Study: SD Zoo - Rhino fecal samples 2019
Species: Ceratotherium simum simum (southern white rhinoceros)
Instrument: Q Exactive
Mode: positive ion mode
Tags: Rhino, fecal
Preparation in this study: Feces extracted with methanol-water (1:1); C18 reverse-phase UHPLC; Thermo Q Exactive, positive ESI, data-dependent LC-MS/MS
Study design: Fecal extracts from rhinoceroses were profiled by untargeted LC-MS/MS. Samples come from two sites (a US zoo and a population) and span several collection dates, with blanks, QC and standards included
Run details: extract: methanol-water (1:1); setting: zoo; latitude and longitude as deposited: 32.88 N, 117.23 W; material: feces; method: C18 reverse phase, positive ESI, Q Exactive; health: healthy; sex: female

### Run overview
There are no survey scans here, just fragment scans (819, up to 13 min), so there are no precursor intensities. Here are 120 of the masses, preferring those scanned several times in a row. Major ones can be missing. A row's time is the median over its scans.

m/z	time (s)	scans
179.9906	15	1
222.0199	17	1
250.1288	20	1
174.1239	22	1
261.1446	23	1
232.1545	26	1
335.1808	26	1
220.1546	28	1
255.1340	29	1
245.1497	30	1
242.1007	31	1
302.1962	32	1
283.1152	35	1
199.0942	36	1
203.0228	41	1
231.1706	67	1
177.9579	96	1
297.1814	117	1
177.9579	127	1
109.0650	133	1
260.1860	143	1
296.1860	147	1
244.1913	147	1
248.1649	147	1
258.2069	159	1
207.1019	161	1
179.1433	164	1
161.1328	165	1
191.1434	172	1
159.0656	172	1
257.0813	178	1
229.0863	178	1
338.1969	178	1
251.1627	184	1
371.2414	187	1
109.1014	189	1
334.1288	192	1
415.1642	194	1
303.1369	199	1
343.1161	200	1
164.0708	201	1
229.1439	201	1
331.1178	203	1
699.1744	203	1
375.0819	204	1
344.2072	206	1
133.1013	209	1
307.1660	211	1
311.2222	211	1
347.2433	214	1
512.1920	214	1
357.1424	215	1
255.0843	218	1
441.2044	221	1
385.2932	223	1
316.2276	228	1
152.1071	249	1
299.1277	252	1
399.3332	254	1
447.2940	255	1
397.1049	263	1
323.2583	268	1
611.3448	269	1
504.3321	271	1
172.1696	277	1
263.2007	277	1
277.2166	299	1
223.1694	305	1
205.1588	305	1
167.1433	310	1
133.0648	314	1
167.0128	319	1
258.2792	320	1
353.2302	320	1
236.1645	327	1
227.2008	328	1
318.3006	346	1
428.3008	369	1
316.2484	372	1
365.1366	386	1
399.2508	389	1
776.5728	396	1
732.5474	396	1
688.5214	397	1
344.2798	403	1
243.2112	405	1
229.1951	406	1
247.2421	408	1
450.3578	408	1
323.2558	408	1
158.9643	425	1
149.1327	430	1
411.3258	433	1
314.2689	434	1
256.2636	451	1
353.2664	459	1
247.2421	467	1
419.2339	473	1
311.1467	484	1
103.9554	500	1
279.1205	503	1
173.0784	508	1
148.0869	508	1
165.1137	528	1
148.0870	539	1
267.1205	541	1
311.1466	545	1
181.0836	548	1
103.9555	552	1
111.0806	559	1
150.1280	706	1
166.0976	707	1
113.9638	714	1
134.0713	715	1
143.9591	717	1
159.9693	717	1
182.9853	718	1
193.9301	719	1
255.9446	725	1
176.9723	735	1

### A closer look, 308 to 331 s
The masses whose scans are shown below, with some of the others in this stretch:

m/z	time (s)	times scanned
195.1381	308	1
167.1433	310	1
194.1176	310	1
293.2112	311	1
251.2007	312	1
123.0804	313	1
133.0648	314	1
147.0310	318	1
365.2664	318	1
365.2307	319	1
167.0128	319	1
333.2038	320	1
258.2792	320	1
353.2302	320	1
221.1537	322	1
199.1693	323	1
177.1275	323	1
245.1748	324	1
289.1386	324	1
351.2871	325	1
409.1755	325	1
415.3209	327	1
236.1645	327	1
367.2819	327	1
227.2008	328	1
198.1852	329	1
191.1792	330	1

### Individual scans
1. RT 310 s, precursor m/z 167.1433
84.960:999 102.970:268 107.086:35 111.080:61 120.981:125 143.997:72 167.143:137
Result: Composition C11H19O+; not identified further. A better scan would help confirm this. Some main peaks are unassigned, so the spectrum may be mixed.

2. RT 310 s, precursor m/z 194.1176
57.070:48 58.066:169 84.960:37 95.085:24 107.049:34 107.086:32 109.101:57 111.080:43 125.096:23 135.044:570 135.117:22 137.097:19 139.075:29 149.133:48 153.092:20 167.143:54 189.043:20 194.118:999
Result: C11H16NO2+; most likely C11H16NO2 as [M]+. No structure assigned. (p = 0.79).
Peak assignments:
  57.070 = C4H9+
  58.066 = C3H8N+
  95.085 = C7H11+
  107.049 = C7H7O+
  107.086 = C8H11+
  109.101 = C8H13+
  111.080 = C7H11O+
  125.096 = C8H13O+
  135.044 = C8H7O2+
  139.075 = C8H11O2+
  194.118 = precursor
Ranked candidates for C11H16NO2 [M]+:
  (4-carboxyphenyl)methyl-trimethylazanium, C[N+](C)(C)Cc1ccc(C(=O)O)cc1, p=46%
  other, p=54%

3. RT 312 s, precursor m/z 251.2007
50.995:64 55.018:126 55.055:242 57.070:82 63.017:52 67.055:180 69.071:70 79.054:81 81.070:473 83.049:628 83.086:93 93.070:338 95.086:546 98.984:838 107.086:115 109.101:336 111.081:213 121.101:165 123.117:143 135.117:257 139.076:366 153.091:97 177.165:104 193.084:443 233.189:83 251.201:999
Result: Composition C16H27O2+; not identified further. (p = 1.00).
Peak assignments:
  55.018 = C3H3O+
  55.055 = C4H7+
  57.070 = C4H9+
  67.055 = C5H7+
  69.071 = C5H9+
  79.054 = C6H7+
  81.070 = C6H9+
  83.049 = C5H7O+
  83.086 = C6H11+
  93.070 = C7H9+
  95.086 = C7H11+
  107.086 = C8H11+
  109.101 = C8H13+
  111.081 = C7H11O+
  121.101 = C9H13+
  123.117 = C9H15+
  135.117 = C10H15+
  139.076 = C8H11O2+
  153.091 = C9H13O2+
  177.165 = C13H21+
  251.201 = precursor

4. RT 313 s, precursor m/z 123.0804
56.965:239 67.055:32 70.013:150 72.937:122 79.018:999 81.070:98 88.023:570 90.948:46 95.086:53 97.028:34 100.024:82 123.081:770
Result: C8H11O+; most likely C8H10O as [M+H]+. No structure assigned.

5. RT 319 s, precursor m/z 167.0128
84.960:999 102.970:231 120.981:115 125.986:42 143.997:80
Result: Likely inorganic or metal-containing ion. (p = 0.80)

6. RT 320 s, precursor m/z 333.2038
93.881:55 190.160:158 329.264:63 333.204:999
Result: Ion formula probably C18H30NaO4+. A better scan would help confirm this.

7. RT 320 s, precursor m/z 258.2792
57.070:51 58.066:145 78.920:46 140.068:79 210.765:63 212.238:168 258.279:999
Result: Composition C16H36NO+; not identified further. (p = 0.98).
Peak assignments:
  57.070 = C4H9+
  58.066 = C3H8N+
  212.238 = C14H30N+
  258.279 = precursor
Ranked candidates for C16H35NO [M+H]+:
  N-(2-ethoxyethyl)dodecan-1-amine, CCCCCCCCCCCCNCCOCC, p=11%
  14-ethoxytetradecan-1-amine, CCOCCCCCCCCCCCCCCN, p=5%
  3-(2,4,6-trimethyldecylamino)propan-1-ol, CCCCC(C)CC(C)CC(C)CNCCCO, p=3%
  other, p=81%

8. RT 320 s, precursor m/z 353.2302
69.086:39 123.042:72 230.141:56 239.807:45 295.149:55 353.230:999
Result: Ion formula probably C18H34NaO5+.

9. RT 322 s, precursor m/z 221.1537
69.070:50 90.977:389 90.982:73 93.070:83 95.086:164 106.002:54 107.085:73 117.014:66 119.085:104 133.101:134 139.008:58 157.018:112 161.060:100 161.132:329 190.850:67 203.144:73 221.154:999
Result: Composition C14H21O2+; not identified further. (p = 0.97).
Peak assignments:
  69.070 = C5H9+
  93.070 = C7H9+
  95.086 = C7H11+
  107.085 = C8H11+
  119.085 = C9H11+
  133.101 = C10H13+
  161.132 = C12H17+
  203.144 = C14H19O+
  221.154 = precursor

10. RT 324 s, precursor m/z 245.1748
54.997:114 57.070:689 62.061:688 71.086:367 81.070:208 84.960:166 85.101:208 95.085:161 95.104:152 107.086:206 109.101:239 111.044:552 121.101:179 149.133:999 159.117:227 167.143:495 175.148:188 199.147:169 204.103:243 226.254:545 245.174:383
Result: Ion formula probably C13H25O4+. (p = 0.88).
Peak assignments:
  57.070 = C4H9+
  71.086 = C5H11+
  81.070 = C6H9+
  85.101 = C6H13+
  95.085 = C7H11+
  107.086 = C8H11+
  109.101 = C8H13+
  111.044 = C6H7O2+
  121.101 = C9H13+
  149.133 = C11H17+
  159.117 = C12H15+
  167.143 = C11H19O+
  245.174 = precursor
Ranked candidates for C13H24O4 [M+H]+:
  CC(=O)OC1C(C)C(O)C(C)(CO)CC1(C)C, p=13%
  CC(=O)OC1C(O)C(C)C(C)(CO)CC1(C)C, p=11%
  12-methoxy-12-oxododecanoic acid, COC(=O)CCCCCCCCCCC(=O)O, p=7%
  other, p=69%

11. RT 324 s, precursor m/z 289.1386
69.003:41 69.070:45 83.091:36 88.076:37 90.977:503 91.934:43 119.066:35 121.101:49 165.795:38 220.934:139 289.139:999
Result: By mass alone: 88.076 C4H10NO+, 69.070 C5H9+. Formula: undetermined. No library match.

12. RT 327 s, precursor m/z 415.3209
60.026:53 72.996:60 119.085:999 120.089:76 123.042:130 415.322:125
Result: Ion formula probably C27H43O3+. (p = 0.89).
Peak assignments:
  119.085 = C9H11+
  415.322 = precursor

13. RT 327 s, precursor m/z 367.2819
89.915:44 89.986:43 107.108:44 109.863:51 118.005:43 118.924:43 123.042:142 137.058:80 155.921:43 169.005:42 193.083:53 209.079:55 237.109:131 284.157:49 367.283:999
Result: Ion formula probably C20H40NaO4+. A better scan would help confirm this.

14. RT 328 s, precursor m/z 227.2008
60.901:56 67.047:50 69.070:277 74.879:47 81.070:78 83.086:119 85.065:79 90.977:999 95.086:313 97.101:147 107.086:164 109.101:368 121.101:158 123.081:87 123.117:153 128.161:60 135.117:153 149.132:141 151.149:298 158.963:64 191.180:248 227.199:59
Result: C14H27O2+; most likely C14H26O2 as [M+H]+. No structure assigned. (p = 0.93).
Peak assignments:
  69.070 = C5H9+
  81.070 = C6H9+
  83.086 = C6H11+
  85.065 = C5H9O+
  95.086 = C7H11+
  97.101 = C7H13+
  107.086 = C8H11+
  109.101 = C8H13+
  121.101 = C9H13+
  123.081 = C8H11O+
  123.117 = C9H15+
  149.132 = C11H17+
  151.149 = C11H19+
  191.180 = C14H23+
  227.199 = precursor

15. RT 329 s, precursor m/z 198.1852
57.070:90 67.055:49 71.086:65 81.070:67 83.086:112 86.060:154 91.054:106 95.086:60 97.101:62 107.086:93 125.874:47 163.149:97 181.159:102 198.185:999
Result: C12H24NO+; most likely C12H23NO as [M+H]+. No structure assigned. (p = 0.81).
Peak assignments:
  57.070 = C4H9+
  67.055 = C5H7+
  71.086 = C5H11+
  81.070 = C6H9+
  83.086 = C6H11+
  86.060 = C4H8NO+
  91.054 = C7H7+
  95.086 = C7H11+
  97.101 = C7H13+
  107.086 = C8H11+
  163.149 = C12H19+
  181.159 = C12H21O+
  198.185 = precursor

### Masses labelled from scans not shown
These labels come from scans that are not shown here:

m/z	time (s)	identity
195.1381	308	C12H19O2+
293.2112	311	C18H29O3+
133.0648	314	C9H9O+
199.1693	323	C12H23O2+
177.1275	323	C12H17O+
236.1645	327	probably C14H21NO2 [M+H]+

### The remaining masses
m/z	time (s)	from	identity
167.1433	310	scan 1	probably C11H19O+ (the spectrum may be mixed)
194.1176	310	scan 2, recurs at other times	probably C11H16NO2 [M]+ (perhaps background, or a peak's tail)
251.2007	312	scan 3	C16H27O2+
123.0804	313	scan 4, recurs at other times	probably C8H10O [M+H]+ (perhaps background, or a peak's tail)
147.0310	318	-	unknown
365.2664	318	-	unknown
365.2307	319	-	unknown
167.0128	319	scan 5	probably an inorganic or metal-containing ion
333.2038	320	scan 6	tentatively C18H30NaO4+
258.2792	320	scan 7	C16H36NO+
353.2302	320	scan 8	tentatively C18H34NaO5+
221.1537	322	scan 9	C14H21O2+
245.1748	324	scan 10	tentatively C13H25O4+
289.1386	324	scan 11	unknown
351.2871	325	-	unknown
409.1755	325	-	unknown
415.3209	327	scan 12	tentatively C27H43O3+
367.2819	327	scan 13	tentatively C20H40NaO4+
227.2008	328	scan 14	probably C14H26O2 [M+H]+
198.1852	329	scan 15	probably C12H23NO [M+H]+
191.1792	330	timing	probably [M+H-2H2O]+ of the molecule that gives 227.2008 (C14H26O2)

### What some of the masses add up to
- At 328 s, 2 masses probably come from one molecule, C14H26O2: 227.2008 [M+H]+ and 191.1792 [M+H-2H2O]+.